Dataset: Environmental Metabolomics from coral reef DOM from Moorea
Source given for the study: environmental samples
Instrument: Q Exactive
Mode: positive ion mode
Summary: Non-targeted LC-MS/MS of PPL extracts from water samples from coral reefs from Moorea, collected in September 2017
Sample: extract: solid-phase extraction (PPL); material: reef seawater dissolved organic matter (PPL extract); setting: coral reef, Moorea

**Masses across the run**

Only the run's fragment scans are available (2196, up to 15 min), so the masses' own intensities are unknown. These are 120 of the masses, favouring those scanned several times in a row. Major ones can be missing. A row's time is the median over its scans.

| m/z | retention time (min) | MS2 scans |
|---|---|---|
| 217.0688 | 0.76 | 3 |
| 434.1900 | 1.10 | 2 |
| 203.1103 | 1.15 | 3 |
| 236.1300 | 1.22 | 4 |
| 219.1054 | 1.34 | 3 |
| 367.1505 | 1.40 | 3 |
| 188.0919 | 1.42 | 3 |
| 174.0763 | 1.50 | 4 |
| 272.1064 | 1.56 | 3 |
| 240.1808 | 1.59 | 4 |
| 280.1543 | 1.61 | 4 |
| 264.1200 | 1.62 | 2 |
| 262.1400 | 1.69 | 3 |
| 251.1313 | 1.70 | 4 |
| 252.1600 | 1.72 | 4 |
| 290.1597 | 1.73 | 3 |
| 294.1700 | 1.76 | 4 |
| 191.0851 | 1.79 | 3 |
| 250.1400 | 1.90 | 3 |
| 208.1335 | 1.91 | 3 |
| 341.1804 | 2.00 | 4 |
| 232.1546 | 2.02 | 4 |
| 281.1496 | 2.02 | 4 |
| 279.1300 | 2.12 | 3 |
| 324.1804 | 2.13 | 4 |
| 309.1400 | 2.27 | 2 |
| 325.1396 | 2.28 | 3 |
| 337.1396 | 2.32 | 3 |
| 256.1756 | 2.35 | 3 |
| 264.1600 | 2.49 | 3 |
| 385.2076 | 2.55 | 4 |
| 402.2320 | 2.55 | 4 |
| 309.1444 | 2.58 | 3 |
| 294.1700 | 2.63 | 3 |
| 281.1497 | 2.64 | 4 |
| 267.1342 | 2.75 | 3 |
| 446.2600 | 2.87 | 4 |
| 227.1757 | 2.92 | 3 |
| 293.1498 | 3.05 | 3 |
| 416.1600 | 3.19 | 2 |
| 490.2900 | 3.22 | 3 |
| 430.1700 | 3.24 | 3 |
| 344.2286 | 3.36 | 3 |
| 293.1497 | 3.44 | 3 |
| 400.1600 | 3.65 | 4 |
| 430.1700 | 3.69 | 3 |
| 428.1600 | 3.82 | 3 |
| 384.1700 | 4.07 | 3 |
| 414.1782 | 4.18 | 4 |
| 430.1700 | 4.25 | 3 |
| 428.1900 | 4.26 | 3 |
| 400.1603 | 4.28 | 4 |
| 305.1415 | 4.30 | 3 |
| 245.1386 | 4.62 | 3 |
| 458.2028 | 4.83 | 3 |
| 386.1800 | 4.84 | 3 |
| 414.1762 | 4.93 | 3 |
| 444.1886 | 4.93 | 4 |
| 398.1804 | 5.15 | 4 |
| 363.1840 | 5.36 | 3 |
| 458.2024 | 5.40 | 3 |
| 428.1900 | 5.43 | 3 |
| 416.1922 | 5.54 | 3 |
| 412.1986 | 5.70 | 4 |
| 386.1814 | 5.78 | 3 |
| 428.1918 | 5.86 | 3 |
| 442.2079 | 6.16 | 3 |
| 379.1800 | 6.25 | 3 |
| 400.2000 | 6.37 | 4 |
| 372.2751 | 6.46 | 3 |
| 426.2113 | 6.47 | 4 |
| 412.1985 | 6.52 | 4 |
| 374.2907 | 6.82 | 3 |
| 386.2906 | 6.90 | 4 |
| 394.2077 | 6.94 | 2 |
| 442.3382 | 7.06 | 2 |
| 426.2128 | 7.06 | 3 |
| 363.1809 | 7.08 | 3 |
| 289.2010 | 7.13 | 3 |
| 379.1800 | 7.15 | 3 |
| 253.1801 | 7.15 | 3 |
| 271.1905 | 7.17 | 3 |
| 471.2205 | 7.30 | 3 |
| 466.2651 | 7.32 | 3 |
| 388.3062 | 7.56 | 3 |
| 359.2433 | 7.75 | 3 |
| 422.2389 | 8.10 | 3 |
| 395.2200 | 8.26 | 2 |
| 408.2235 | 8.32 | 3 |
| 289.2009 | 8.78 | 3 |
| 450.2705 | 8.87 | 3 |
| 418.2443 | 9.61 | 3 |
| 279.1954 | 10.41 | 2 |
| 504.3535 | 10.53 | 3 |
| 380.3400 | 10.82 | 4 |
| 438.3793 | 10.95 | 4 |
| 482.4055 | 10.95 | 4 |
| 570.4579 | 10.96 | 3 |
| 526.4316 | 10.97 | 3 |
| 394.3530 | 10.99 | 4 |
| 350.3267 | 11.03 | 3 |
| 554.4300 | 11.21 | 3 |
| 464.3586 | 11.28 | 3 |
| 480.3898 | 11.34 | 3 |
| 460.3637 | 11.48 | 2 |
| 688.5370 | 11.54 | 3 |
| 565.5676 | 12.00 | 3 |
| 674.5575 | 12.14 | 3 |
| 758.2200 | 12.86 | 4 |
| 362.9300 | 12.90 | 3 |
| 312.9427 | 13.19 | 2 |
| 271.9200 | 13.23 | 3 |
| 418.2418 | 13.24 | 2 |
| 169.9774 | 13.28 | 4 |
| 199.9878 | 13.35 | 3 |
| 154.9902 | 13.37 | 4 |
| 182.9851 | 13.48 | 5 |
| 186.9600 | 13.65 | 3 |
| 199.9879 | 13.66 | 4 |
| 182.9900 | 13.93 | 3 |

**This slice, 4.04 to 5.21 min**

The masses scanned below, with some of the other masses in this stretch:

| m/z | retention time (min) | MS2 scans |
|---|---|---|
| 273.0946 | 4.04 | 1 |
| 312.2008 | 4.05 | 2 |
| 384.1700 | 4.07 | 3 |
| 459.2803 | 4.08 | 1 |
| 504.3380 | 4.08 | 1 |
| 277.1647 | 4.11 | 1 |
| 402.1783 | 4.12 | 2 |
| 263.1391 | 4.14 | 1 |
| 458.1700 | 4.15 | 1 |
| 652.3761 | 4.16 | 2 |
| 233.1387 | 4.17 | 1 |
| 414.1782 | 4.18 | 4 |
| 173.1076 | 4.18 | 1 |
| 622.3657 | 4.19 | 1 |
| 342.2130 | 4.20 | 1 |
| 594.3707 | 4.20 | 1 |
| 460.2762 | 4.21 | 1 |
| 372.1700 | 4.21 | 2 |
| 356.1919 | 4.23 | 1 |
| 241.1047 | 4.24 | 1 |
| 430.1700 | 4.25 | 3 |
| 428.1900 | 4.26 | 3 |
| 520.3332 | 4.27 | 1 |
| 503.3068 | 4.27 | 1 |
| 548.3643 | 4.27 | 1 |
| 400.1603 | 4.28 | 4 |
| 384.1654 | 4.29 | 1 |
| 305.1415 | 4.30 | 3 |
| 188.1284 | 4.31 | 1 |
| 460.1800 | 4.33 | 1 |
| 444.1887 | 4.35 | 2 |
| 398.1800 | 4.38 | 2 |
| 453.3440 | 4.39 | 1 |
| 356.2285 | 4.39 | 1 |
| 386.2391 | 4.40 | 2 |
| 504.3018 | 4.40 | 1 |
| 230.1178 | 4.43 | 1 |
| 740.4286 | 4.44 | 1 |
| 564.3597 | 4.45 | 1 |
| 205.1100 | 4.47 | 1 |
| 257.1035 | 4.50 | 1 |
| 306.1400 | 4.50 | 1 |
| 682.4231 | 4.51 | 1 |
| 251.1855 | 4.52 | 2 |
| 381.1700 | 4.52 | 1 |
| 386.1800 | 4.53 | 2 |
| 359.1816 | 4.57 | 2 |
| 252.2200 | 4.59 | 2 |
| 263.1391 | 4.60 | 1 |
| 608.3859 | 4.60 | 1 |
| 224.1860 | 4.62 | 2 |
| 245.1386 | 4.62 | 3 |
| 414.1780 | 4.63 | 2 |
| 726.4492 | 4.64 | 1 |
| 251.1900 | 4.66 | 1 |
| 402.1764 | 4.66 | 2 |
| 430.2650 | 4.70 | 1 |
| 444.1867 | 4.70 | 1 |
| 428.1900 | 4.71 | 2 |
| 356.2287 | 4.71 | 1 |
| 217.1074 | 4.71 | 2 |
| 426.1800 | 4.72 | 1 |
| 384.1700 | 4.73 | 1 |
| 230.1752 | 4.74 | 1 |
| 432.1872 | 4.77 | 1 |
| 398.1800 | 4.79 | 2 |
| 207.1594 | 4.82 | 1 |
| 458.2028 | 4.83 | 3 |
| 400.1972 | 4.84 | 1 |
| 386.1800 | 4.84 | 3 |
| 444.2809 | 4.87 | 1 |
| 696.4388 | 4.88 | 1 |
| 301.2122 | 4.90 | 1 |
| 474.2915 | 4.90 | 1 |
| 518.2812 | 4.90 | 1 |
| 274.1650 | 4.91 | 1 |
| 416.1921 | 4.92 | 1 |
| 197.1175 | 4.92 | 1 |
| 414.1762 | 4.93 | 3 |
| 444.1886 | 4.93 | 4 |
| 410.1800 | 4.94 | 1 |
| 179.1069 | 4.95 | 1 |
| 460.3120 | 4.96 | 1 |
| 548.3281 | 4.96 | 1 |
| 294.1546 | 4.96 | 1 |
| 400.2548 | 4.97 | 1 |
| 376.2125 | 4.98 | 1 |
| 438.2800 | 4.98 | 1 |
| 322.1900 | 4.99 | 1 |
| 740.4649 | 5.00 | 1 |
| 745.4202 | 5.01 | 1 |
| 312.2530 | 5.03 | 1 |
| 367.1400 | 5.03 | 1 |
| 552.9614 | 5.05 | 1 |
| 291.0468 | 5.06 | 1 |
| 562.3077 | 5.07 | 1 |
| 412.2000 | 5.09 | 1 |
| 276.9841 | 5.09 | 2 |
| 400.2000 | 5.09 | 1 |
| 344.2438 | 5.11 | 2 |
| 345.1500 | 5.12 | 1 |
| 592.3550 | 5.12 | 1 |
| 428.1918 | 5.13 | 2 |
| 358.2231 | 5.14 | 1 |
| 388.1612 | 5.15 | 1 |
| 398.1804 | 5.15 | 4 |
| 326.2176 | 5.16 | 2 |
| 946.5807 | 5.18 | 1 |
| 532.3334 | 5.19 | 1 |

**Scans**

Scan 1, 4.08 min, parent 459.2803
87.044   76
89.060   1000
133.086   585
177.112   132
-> Composition C20H43O11+; not identified further. Possibly formed in the source.
Peak formulas, by exact mass:
87.044: C4H7O2+
89.060: C4H9O2+
133.086: C6H13O3+
177.112: C8H17O4+

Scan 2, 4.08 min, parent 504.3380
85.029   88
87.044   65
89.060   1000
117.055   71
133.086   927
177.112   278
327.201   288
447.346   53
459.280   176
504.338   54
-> C22H50NO11+; most likely C22H46O11 as [M+NH4]+. No structure assigned.
Peak formulas, by exact mass:
85.029: C4H5O2+
87.044: C4H7O2+
89.060: C4H9O2+
117.055: C5H9O3+
133.086: C6H13O3+
177.112: C8H17O4+
327.201: C14H31O8+
459.280: C20H43O11+ (C2H7N lost)
504.338: C22H50NO11+ precursor

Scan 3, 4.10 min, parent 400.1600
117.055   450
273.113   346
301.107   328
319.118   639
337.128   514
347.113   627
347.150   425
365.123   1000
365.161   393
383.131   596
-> C18H26NO9+; most likely C18H22O9 as [M+NH4]+. No structure assigned.
Peak formulas, by exact mass:
117.055: C5H9O3+
273.113: C16H17O4+
301.107: C17H17O5+
319.118: C17H19O6+
337.128: C17H21O7+ (CH5NO2 lost)
347.113: C18H19O7+ (2 H2O + NH3 lost)
365.123: C18H21O8+ (H2O + NH3 lost)

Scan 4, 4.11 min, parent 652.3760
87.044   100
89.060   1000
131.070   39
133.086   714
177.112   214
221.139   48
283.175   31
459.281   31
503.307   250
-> C27H58NO16+; most likely C27H54O16 as [M+NH4]+. No structure assigned.
Structure candidates for C27H54O16 [M+NH4]+, most likely first:
OCCOCCOCCOCCOCCOCCOCCOCCOCCOCCOCCOC1OCC(O)C(O)C1O (in silico), p=0.13
OCCOCCOCCOCCOCCOCCOCCOCCOCCOCCOCCOC1OC(CO)C(O)C1O (in silico), p=0.03
COC(=O)C(O)C(O)COCCOCCOCCOCCOCCOCCOCCOCCOCCOCCOCCO (in silico), p=0.03
something else, p=0.81
Peak formulas, by exact mass:
87.044: C4H7O2+
89.060: C4H9O2+
133.086: C6H13O3+
177.112: C8H17O4+
221.139: C10H21O5+
503.307: C22H47O12+

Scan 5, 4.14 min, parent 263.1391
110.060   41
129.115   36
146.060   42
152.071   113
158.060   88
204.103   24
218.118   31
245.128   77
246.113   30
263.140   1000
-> Best ion formula, uncertain: C14H19N2O3+.
Peak formulas, by exact mass:
110.060: C6H8NO+
146.060: C9H8NO+
152.071: C8H10NO2+
158.060: C10H8NO+
204.103: C12H14NO2+ (C2H5NO lost)
218.118: C13H16NO2+ (CH3NO lost)
245.128: C14H17N2O2+ (H2O lost)
246.113: C14H16NO3+ (NH3 lost)
263.140: C14H19N2O3+ precursor

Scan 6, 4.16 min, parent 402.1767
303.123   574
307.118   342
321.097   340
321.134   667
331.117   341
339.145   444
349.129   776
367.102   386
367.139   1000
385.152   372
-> C18H28NO9+; most likely C18H24O9 as [M+NH4]+. No structure assigned.
Peak formulas, by exact mass:
303.123: C17H19O5+
307.118: C16H19O6+
321.097: C16H17O7+
321.134: C17H21O6+
331.117: C18H19O6+
339.145: C17H23O7+ (CH5NO2 lost)
349.129: C18H21O7+ (2 H2O + NH3 lost)
367.139: C18H23O8+ (H2O + NH3 lost)

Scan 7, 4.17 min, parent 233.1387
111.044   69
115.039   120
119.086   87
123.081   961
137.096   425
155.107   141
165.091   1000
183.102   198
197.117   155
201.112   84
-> C11H21O5+; most likely C11H20O5 as [M+H]+. No structure assigned.
Peak formulas, by exact mass:
111.044: C6H7O2+
115.039: C5H7O3+
119.086: C9H11+
123.081: C8H11O+
137.096: C9H13O+
155.107: C9H15O2+ (C2H6O3 lost)
165.091: C10H13O2+
183.102: C10H15O3+
197.117: C11H17O3+ (2 H2O lost)
201.112: C10H17O4+ (CH4O lost)

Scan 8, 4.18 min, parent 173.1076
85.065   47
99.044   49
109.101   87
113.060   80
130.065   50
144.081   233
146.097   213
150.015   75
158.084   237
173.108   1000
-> Composition C11H13N2+; not identified further.
Peak formulas, by exact mass:
130.065: C9H8N+ (C2H5N lost)
144.081: C10H10N+ (CH3N lost)
146.097: C10H12N+ (HCN lost)
158.084: C10H10N2+•
173.108: C11H13N2+ precursor

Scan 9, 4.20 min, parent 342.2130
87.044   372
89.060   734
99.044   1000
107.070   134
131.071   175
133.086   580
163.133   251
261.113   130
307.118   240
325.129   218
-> C14H32NO8+; most likely C14H28O8 as [M+NH4]+. No structure assigned.
Structure candidates for C14H28O8 [M+NH4]+, most likely first:
COC(=O)CCOCCOCCOCCOCCOCCO, p=0.23
something else, p=0.77
Peak formulas, by exact mass:
87.044: C4H7O2+
89.060: C4H9O2+
99.044: C5H7O2+
107.070: C4H11O3+
131.071: C6H11O3+
133.086: C6H13O3+
163.133: C8H19O3+

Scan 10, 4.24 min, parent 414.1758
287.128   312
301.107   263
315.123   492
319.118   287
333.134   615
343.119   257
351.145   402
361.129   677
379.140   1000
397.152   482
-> Composition C19H28NO9+; not identified further.
Peak formulas, by exact mass:
287.128: C17H19O4+
301.107: C17H17O5+
315.123: C18H19O5+
319.118: C17H19O6+
333.134: C18H21O6+
343.119: C19H19O6+
351.145: C18H23O7+ (CH5NO2 lost)
361.129: C19H21O7+ (2 H2O + NH3 lost)
379.140: C19H23O8+ (H2O + NH3 lost)

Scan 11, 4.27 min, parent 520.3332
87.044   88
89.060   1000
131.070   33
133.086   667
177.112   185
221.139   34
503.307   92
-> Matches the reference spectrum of undecaethylene glycol. Formula C22H46O12, ion [M+NH4]+, structure C(CO)OCCOCCOCCOCCOCCOCCOCCOCCOCCOCCO. Isomers are not excluded.
Peak formulas, by exact mass:
87.044: C4H7O2+
89.060: C4H9O2+ from *CCOCCO
131.070: C6H11O3+
133.086: C6H13O3+ from *CCOCCOCCO
177.112: C8H17O4+ from *CCOCCOCCOCCO
221.139: C10H21O5+ from *CCOCCOCCOCCOCCO
503.307: C22H47O12+ (NH3 lost)

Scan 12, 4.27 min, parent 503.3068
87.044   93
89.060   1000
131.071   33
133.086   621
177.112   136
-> Comes out with scan 11, and the two masses fit one molecule, C22H46O12, as [M+NH4]+ there and [M+H]+ here. undecaethylene glycol, C22H46O12, [M+H]+, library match (level 2). SMILES C(COCCOCCOCCOCCOCCOCCO)OCCOCCOCCOCCO.
Peak formulas, by exact mass:
87.044: C4H7O2+
89.060: C4H9O2+ from *CCOCCO
131.071: C6H11O3+
133.086: C6H13O3+ from *CCOCCOCCO
177.112: C8H17O4+ from *CCOCCOCCOCCO

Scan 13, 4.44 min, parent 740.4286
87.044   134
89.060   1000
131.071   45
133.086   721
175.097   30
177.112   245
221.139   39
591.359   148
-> Fragments with one fitting formula: 133.086 C6H13O3+, 89.060 C4H9O2+, 87.044 C4H7O2+. Commonly read as 133.086 (polyethylene glycol unit), 89.060 (polyethylene glycol unit), though other structures fit. Formula candidates: C31H66NO18+, score 0.40. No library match.

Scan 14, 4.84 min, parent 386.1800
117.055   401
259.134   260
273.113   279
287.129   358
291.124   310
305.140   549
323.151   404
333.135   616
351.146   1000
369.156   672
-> C18H28NO8+; most likely C18H24O8 as [M+NH4]+. No structure assigned.
Peak formulas, by exact mass:
117.055: C5H9O3+
305.140: C17H21O5+
369.156: C18H25O8+ (NH3 lost)

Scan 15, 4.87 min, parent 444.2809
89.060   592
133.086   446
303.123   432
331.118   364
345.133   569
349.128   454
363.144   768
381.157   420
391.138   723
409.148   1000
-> Composition C19H42NO10+; not identified further. Some main peaks are unassigned, so the spectrum may be mixed.

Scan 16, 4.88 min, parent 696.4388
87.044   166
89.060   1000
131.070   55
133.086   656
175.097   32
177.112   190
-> [M+NH4]+ of C30H62O16, probably HO-PEG15-OH, OCCOCCOCCOCCOCCOCCOCCOCCOCCOCCOCCOCCOCCOCCOCCO.
Structure candidates for C30H62O16 [M+NH4]+, most likely first:
HO-PEG15-OH, OCCOCCOCCOCCOCCOCCOCCOCCOCCOCCOCCOCCOCCOCCOCCO, p=0.89
something else, p=0.11
Peak formulas, by exact mass:
87.044: C4H7O2+
89.060: C4H9O2+ from *CCOCCO
131.070: C6H11O3+
133.086: C6H13O3+ from *CCOCCOCCO
177.112: C8H17O4+ from *CCOCCOCCOCCO

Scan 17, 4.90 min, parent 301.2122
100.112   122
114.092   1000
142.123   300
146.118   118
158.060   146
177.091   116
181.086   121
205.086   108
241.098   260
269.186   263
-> C15H29N2O4+; most likely C15H28N2O4 as [M+H]+. No structure assigned.
Peak formulas, by exact mass:
100.112: C6H14N+
114.092: C6H12NO+
142.123: C8H16NO+
146.118: C7H16NO2+
158.060: C10H8NO+
269.186: C14H25N2O3+ (CH4O lost)

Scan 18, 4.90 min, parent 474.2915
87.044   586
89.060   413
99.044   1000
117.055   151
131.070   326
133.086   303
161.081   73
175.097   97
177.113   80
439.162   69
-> [M+NH4]+ of C20H40O11; a weak lead is COC(=O)CCOCCOCCOCCOCCOCCOCCOCCOCCO or something close to it.
Structure candidates for C20H40O11 [M+NH4]+, most likely first:
COC(=O)CCOCCOCCOCCOCCOCCOCCOCCOCCO, p=0.16
something else, p=0.84
Peak formulas, by exact mass:
87.044: C4H7O2+
89.060: C4H9O2+
99.044: C5H7O2+
117.055: C5H9O3+
131.070: C6H11O3+
133.086: C6H13O3+
161.081: C7H13O4+
175.097: C8H15O4+
177.113: C8H17O4+

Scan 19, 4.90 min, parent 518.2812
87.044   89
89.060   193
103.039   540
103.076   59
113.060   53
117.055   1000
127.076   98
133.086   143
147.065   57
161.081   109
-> Tentatively COC(=O)COCCOCCOCCOCCOCCOCCOCCOCCOCC(=O)O (C21H40O13, [M+NH4]+).
Structure candidates for C21H40O13 [M+NH4]+, most likely first:
COC(=O)COCCOCCOCCOCCOCCOCCOCCOCCOCC(=O)O, p=0.65
something else, p=0.35
Peak formulas, by exact mass:
87.044: C4H7O2+
89.060: C4H9O2+
103.039: C4H7O3+
103.076: C5H11O2+
113.060: C6H9O2+
117.055: C5H9O3+
127.076: C7H11O2+
133.086: C6H13O3+
147.065: C6H11O4+
161.081: C7H13O4+

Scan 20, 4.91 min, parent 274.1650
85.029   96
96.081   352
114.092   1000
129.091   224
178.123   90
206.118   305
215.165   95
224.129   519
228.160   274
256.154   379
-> Tentatively 6-[(6-methoxy-6-oxohexyl)amino]-6-oxohexanoic acid, COC(=O)CCCCCNC(=O)CCCCC(=O)O (C13H23NO5, [M+H]+).
Structure candidates for C13H23NO5 [M+H]+, most likely first:
6-[(6-methoxy-6-oxohexyl)amino]-6-oxohexanoic acid, COC(=O)CCCCCNC(=O)CCCCC(=O)O, p=0.65
something else, p=0.35
Peak formulas, by exact mass:
85.029: C4H5O2+
96.081: C6H10N+
114.092: C6H12NO+
129.091: C7H13O2+
178.123: C11H16NO+
206.118: C12H16NO2+
215.165: C12H23O3+ (CHNO2 lost)
224.129: C12H18NO3+
228.160: C12H22NO3+ (CH2O2 lost)
256.154: C13H22NO4+ (H2O lost)

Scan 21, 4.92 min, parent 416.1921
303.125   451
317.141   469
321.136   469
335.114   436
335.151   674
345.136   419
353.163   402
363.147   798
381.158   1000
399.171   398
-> Composition C19H30NO9+; not identified further. This scan alone may not settle the call.

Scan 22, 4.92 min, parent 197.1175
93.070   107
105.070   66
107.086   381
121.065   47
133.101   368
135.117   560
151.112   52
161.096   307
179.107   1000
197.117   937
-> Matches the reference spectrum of Loliolide. Formula C11H16O3, ion [M+H]+, structure CC1(C)CC(O)CC2(C)OC(=O)C=C12. No standard was run, so an isomer is possible.
Peak formulas, by exact mass:
93.070: C7H9+
105.070: C8H9+ (C3H8O3 lost)
107.086: C8H11+ (C3H6O3 lost)
121.065: C8H9O+ (C3H8O2 lost)
133.101: C10H13+ (CH2O2 + H2O lost)
135.117: C10H15+ (CH2O3 lost)
151.112: C10H15O+ (CH2O2 lost)
161.096: C11H13O+ (2 H2O lost)
179.107: C11H15O2+ (H2O lost)
197.117: C11H17O3+ precursor

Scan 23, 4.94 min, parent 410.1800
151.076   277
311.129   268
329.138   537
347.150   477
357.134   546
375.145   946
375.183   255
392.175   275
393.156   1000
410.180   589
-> C20H28NO8+; most likely C20H24O8 as [M+NH4]+. No structure assigned.
Peak formulas, by exact mass:
151.076: C9H11O2+
311.129: C19H19O4+
329.138: C19H21O5+
347.150: C19H23O6+ (CH5NO2 lost)
357.134: C20H21O6+ (2 H2O + NH3 lost)
375.145: C20H23O7+ (H2O + NH3 lost)
393.156: C20H25O8+ (NH3 lost)
410.180: C20H28NO8+ precursor

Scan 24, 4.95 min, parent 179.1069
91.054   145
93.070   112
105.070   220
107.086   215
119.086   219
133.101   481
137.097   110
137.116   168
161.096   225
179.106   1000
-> Comes out with scan 22, and together they fit one molecule, C11H16O3, as [M+H]+ there and [M+H-H2O]+ here. So this ion is probably C11H15O2+.
Structure candidates, most likely first:
Loliolide, CC1(C)CC(O)CC2(C)OC(=O)C=C12 as [M+H-H2O]+, p=0.19
4a,7-dimethyl-6,8a-dihydro-5H-chromen-2-one, CC1=CC2OC(=O)C=CC2(C)CC1 as [M+H]+, p=0.04
something else, p=0.77
Peak formulas, by exact mass:
91.054: C7H7+ (C4H8O2 lost)
93.070: C7H9+ (C4H6O2 lost)
105.070: C8H9+ (C3H6O2 lost)
107.086: C8H11+ (C3H4O2 lost)
119.086: C9H11+ (C2H4O2 lost)
133.101: C10H13+ (CH2O2 lost)
137.097: C9H13O+ (C2H2O lost)
161.096: C11H13O+ (H2O lost)
179.106: C11H15O2+ precursor

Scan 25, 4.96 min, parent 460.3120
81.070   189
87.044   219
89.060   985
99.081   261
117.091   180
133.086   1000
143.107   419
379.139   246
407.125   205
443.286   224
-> Best ion formula, uncertain: C20H46NO10+.
Structure candidates for C20H42O10 [M+NH4]+, most likely first:
PEG-10EO, CCOCCOCCOCCOCCOCCOCCOCCOCCOCCO, p=0.13
something else, p=0.87
Peak formulas, by exact mass:
81.070: C6H9+
87.044: C4H7O2+
89.060: C4H9O2+
99.081: C6H11O+
117.091: C6H13O2+
133.086: C6H13O3+
143.107: C8H15O2+
443.286: C20H43O10+ (NH3 lost)

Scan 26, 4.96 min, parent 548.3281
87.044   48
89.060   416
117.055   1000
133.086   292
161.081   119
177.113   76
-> [M+NH4]+ of C23H46O13, probably COC(=O)COCCOCCOCCOCCOCCOCCOCCOCCOCCOCCO. Class: Carboxylic acids and derivatives.
Structure candidates for C23H46O13 [M+NH4]+, most likely first:
COC(=O)COCCOCCOCCOCCOCCOCCOCCOCCOCCOCCO, p=0.73
O=C(O)CCOCCOCCOCCOCCOCCOCCOCCOCCOCCOCCO, p=0.04
something else, p=0.23
Peak formulas, by exact mass:
87.044: C4H7O2+
89.060: C4H9O2+ from *CCOCCO
117.055: C5H9O3+
133.086: C6H13O3+ from *CCOCCOCCO
161.081: C7H13O4+
177.113: C8H17O4+ from *CCOCCOCCOCCO

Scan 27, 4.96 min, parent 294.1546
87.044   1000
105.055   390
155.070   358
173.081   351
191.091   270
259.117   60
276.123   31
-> Tentatively 3R-[3R-(3R-Hydroxybutyryloxy)-butyryloxy)buteric acid, CC(O)CC(=O)OC(C)CC(=O)OC(C)CC(=O)O (C12H20O7, [M+NH4]+).
Structure candidates for C12H20O7 [M+NH4]+, most likely first:
3R-[3R-(3R-Hydroxybutyryloxy)-butyryloxy)buteric acid, CC(O)CC(=O)OC(C)CC(=O)OC(C)CC(=O)O, p=0.70
something else, p=0.30
Peak formulas, by exact mass:
87.044: C4H7O2+
105.055: C4H9O3+
155.070: C8H11O3+
173.081: C8H13O4+
191.091: C8H15O5+
259.117: C12H19O6+ (H2O + NH3 lost)

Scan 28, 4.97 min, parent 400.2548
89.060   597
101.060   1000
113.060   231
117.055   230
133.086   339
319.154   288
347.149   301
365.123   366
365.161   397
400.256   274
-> Composition C17H38NO9+; not identified further. This scan alone may not settle the call. Some main peaks are unassigned, so the spectrum may be mixed.

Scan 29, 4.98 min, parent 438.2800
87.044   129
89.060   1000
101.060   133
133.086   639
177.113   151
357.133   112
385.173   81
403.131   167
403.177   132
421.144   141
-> Fragments with one fitting formula: 133.086 C6H13O3+, 101.060 C5H9O2+, 89.060 C4H9O2+, 87.044 C4H7O2+. Commonly read as 133.086 (polyethylene glycol unit), 89.060 (polyethylene glycol unit), though other structures fit. No confident formula. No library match.

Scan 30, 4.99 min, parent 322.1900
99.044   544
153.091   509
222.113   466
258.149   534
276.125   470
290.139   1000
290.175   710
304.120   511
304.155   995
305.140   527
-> Fragments with one fitting formula: 99.044 C5H7O2+. No confident formula. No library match.

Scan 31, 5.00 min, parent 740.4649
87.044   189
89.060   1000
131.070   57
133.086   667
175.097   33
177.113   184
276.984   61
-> [M+NH4]+ of C32H66O17, probably HO-PEG16-OH, OCCOCCOCCOCCOCCOCCOCCOCCOCCOCCOCCOCCOCCOCCOCCOCCO.
Structure candidates for C32H66O17 [M+NH4]+, most likely first:
HO-PEG16-OH, OCCOCCOCCOCCOCCOCCOCCOCCOCCOCCOCCOCCOCCOCCOCCOCCO, p=0.83
something else, p=0.17
Peak formulas, by exact mass:
87.044: C4H7O2+
89.060: C4H9O2+ from *CCOCCO
131.070: C6H11O3+
133.086: C6H13O3+ from *CCOCCOCCO
177.113: C8H17O4+ from *CCOCCOCCOCCO

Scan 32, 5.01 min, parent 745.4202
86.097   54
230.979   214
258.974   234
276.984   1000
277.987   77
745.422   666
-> Elutes with scan 31, and together they fit one molecule, C32H66O17, as [M+NH4]+ there and [M+Na]+ here. So this ion is probably C32H66NaO17+.

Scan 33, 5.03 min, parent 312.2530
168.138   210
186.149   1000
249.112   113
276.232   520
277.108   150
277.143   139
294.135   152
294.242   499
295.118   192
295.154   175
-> C18H34NO3+; most likely C18H33NO3 as [M+H]+. No structure assigned.
Peak formulas, by exact mass:
168.138: C10H18NO+
186.149: C10H20NO2+
276.232: C18H30NO+ (2 H2O lost)
294.242: C18H32NO2+ (H2O lost)

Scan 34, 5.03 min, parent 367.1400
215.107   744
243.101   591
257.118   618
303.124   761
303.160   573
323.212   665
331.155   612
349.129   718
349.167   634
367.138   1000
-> C18H23O8+; most likely C18H22O8 as [M+H]+. No structure assigned.
Peak formulas, by exact mass:
215.107: C14H15O2+
243.101: C15H15O3+
257.118: C16H17O3+
303.124: C17H19O5+ (CH2O2 + H2O lost)
349.129: C18H21O7+ (H2O lost)
367.138: C18H23O8+ precursor

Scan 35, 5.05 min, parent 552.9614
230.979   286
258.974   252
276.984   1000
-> Reads as inorganic or metal-containing ion.

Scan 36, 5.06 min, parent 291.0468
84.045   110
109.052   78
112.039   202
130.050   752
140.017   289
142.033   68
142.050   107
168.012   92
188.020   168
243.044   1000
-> C10H15N2O4S2+; most likely C10H14N2O4S2 as [M+H]+. No structure assigned.
Peak formulas, by exact mass:
84.045: C4H6NO+
112.039: C5H6NO2+
130.050: C5H8NO3+
140.017: C6H6NOS+
142.033: C6H8NOS+
142.050: C6H8NO3+
168.012: C7H6NO2S+
188.020: C7H10NOS2+
243.044: C9H11N2O4S+ (CH4S lost)

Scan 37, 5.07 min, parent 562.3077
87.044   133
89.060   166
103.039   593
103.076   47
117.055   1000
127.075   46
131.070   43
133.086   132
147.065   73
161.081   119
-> Tentatively COC(=O)COCCOCCOCCOCCOCCOCCOCCOCCOCCOCC(=O)O (C23H44O14, [M+NH4]+).
Structure candidates for C23H44O14 [M+NH4]+, most likely first:
COC(=O)COCCOCCOCCOCCOCCOCCOCCOCCOCCOCC(=O)O, p=0.62
something else, p=0.38
Peak formulas, by exact mass:
87.044: C4H7O2+
89.060: C4H9O2+
103.039: C4H7O3+
103.076: C5H11O2+
117.055: C5H9O3+
127.075: C7H11O2+
131.070: C6H11O3+
133.086: C6H13O3+
147.065: C6H11O4+
161.081: C7H13O4+

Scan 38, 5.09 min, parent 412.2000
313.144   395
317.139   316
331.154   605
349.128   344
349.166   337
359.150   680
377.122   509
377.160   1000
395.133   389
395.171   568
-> No confident formula. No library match.

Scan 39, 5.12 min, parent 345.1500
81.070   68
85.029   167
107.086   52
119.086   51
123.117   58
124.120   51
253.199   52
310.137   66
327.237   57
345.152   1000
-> Fragments with one fitting formula: 123.117 C9H15+, 119.086 C9H11+, 107.086 C8H11+, 85.029 C4H5O2+, 81.070 C6H9+. No confident formula. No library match.

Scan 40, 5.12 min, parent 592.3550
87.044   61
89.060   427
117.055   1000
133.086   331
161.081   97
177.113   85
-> [M+NH4]+ of C25H50O14, probably COC(=O)COCCOCCOCCOCCOCCOCCOCCOCCOCCOCCOCCO.
Structure candidates for C25H50O14 [M+NH4]+, most likely first:
COC(=O)COCCOCCOCCOCCOCCOCCOCCOCCOCCOCCOCCO, p=0.74
something else, p=0.26
Peak formulas, by exact mass:
87.044: C4H7O2+
89.060: C4H9O2+ from *CCOCCO
117.055: C5H9O3+
133.086: C6H13O3+ from *CCOCCOCCO
161.081: C7H13O4+
177.113: C8H17O4+ from *CCOCCOCCOCCO

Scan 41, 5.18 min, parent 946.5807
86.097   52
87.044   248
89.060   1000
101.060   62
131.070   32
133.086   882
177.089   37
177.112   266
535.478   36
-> C41H88NO22+; most likely C41H84O22 as [M+NH4]+. No structure assigned.
Peak formulas, by exact mass:
87.044: C4H7O2+
89.060: C4H9O2+
101.060: C5H9O2+
133.086: C6H13O3+
177.112: C8H17O4+

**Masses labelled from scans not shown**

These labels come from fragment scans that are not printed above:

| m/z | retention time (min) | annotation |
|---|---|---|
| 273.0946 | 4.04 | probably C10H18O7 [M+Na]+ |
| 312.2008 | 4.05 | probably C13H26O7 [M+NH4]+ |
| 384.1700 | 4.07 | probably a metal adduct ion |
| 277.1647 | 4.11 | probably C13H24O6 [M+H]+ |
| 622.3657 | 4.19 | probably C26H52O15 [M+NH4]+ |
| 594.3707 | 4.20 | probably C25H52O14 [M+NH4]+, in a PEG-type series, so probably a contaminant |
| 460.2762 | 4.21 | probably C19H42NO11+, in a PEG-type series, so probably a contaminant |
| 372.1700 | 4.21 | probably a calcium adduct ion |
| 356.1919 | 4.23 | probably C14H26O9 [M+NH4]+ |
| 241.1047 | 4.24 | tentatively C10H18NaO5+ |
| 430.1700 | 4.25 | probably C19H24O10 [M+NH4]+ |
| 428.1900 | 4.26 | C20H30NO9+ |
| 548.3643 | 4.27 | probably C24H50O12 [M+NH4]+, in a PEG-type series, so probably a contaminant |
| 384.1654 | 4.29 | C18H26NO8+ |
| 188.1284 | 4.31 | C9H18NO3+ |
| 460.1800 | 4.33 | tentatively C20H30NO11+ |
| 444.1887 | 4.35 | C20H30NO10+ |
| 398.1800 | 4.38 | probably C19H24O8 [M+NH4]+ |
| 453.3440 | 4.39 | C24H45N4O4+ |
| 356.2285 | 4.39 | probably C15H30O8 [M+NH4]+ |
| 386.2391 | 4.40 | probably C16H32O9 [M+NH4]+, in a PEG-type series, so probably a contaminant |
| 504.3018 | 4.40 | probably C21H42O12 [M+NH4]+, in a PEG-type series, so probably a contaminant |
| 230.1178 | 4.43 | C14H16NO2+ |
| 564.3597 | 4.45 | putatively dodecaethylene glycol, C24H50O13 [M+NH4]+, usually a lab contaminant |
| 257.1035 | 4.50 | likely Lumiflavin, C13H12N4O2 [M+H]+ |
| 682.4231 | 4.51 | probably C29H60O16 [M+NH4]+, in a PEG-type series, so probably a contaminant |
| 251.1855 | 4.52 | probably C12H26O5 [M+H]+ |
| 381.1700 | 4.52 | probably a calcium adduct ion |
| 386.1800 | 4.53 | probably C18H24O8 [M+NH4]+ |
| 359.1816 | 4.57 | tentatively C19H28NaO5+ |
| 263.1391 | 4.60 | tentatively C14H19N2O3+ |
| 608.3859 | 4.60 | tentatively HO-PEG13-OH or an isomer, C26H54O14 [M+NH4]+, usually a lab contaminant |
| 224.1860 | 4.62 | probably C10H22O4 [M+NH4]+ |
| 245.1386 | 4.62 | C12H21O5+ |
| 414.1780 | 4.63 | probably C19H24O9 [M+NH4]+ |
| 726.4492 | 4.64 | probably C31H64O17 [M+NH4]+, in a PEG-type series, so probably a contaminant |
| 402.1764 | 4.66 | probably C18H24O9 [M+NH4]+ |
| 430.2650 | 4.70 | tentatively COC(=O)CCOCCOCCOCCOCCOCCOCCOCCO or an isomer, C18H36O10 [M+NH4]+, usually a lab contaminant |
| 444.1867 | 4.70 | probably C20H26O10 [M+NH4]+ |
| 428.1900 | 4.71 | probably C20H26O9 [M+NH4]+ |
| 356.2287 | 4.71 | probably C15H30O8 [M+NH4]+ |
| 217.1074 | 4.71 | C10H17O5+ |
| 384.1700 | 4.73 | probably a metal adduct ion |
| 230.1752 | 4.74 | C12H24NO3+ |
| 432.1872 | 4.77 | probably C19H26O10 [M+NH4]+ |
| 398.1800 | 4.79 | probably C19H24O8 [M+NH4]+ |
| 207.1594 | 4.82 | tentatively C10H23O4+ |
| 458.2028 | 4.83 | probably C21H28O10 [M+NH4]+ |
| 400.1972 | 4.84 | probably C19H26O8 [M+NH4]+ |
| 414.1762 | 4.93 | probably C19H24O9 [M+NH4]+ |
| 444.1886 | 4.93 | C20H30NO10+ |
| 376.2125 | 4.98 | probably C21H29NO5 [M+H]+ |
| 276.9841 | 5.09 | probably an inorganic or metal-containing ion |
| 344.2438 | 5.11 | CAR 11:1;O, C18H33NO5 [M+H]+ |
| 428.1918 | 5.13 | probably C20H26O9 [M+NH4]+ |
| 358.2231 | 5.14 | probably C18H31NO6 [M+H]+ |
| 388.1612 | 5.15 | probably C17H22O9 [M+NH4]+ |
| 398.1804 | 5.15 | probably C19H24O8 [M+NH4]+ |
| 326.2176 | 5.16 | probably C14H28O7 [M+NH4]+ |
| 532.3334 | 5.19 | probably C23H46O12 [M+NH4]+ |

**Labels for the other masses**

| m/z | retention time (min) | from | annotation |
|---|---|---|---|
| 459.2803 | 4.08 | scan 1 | C20H43O11+, in a PEG-type series, so probably a contaminant |
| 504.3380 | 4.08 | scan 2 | probably C22H46O11 [M+NH4]+, in a PEG-type series, so probably a contaminant |
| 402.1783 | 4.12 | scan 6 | probably C18H24O9 [M+NH4]+ |
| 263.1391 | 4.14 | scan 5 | tentatively C14H19N2O3+ |
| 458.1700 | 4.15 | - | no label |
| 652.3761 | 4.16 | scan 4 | probably C27H54O16 [M+NH4]+ |
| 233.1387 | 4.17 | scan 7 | probably C11H20O5 [M+H]+ |
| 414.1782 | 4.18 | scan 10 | C19H28NO9+ |
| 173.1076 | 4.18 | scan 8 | C11H13N2+ |
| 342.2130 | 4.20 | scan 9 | probably C14H28O8 [M+NH4]+, in a PEG-type series, so probably a contaminant |
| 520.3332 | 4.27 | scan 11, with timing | probably [M+NH4]+ of the molecule that gives 503.3068 (putatively undecaethylene glycol), usually a lab contaminant |
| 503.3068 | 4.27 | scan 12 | putatively undecaethylene glycol, C22H46O12 [M+H]+, usually a lab contaminant |
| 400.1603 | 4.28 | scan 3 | probably C18H22O9 [M+NH4]+ |
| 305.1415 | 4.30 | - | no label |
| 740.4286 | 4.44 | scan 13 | no label |
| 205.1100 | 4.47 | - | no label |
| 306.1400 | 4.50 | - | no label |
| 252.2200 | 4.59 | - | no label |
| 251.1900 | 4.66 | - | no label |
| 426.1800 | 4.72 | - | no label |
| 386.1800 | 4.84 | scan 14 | probably C18H24O8 [M+NH4]+ |
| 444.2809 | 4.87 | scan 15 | probably C19H42NO10+ (the spectrum may be mixed) |
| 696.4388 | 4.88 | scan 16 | likely HO-PEG15-OH, C30H62O16 [M+NH4]+, usually a lab contaminant |
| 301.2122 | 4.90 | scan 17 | probably C15H28N2O4 [M+H]+ |
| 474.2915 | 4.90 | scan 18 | tentatively COC(=O)CCOCCOCCOCCOCCOCCOCCOCCOCCO or an isomer, C20H40O11 [M+NH4]+, usually a lab contaminant |
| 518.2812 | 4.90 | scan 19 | tentatively COC(=O)COCCOCCOCCOCCOCCOCCOCCOCCOCC(=O)O, C21H40O13 [M+NH4]+, usually a lab contaminant |
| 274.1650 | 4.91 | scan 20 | tentatively 6-[(6-methoxy-6-oxohexyl)amino]-6-oxohexanoic acid, C13H23NO5 [M+H]+, usually a lab contaminant |
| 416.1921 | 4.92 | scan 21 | probably C19H30NO9+ |
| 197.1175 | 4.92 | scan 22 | putatively Loliolide, C11H16O3 [M+H]+ |
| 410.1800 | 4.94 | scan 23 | probably C20H24O8 [M+NH4]+ |
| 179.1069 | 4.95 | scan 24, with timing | probably [M+H-H2O]+ of the molecule that gives 197.1175 (putatively Loliolide) |
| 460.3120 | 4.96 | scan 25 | tentatively C20H46NO10+, in a PEG-type series, so probably a contaminant |
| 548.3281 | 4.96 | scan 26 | likely COC(=O)COCCOCCOCCOCCOCCOCCOCCOCCOCCOCCO, C23H46O13 [M+NH4]+, usually a lab contaminant |
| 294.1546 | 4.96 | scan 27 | tentatively 3R-[3R-(3R-Hydroxybutyryloxy)-butyryloxy)buteric acid, C12H20O7 [M+NH4]+ |
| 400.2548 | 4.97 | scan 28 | probably C17H38NO9+ (the spectrum may be mixed) |
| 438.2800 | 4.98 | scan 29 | no label |
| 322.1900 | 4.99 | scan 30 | no label |
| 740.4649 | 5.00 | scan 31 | likely HO-PEG16-OH, C32H66O17 [M+NH4]+, usually a lab contaminant |
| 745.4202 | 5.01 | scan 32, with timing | probably [M+Na]+ of the molecule that gives 740.4649 (likely HO-PEG16-OH), usually a lab contaminant |
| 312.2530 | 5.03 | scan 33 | probably C18H33NO3 [M+H]+ |
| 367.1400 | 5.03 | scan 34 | probably C18H22O8 [M+H]+ |
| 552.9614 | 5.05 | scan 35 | probably an inorganic or metal-containing ion |
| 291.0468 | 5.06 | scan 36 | probably C10H14N2O4S2 [M+H]+ |
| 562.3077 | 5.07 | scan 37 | tentatively COC(=O)COCCOCCOCCOCCOCCOCCOCCOCCOCCOCC(=O)O, C23H44O14 [M+NH4]+, usually a lab contaminant |
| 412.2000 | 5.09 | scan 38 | no label |
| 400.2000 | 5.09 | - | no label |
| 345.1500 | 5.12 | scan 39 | no label |
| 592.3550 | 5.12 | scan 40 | likely COC(=O)COCCOCCOCCOCCOCCOCCOCCOCCOCCOCCOCCO, C25H50O14 [M+NH4]+, usually a lab contaminant |
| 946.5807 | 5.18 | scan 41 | probably C41H84O22 [M+NH4]+ |

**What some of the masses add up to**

- At 4.27 min, 2 masses probably come from one molecule, putatively undecaethylene glycol (C22H46O12), usually a lab contaminant: 503.3068 [M+H]+ and 520.3332 [M+NH4]+.
- At 4.92 min, 2 masses probably come from one molecule, putatively Loliolide (C11H16O3): 197.1175 [M+H]+ and 179.1069 [M+H-H2O]+.
- At 5.00 min, 2 masses probably come from one molecule, likely HO-PEG16-OH (C32H66O17), usually a lab contaminant: 740.4649 [M+NH4]+ and 745.4202 [M+Na]+.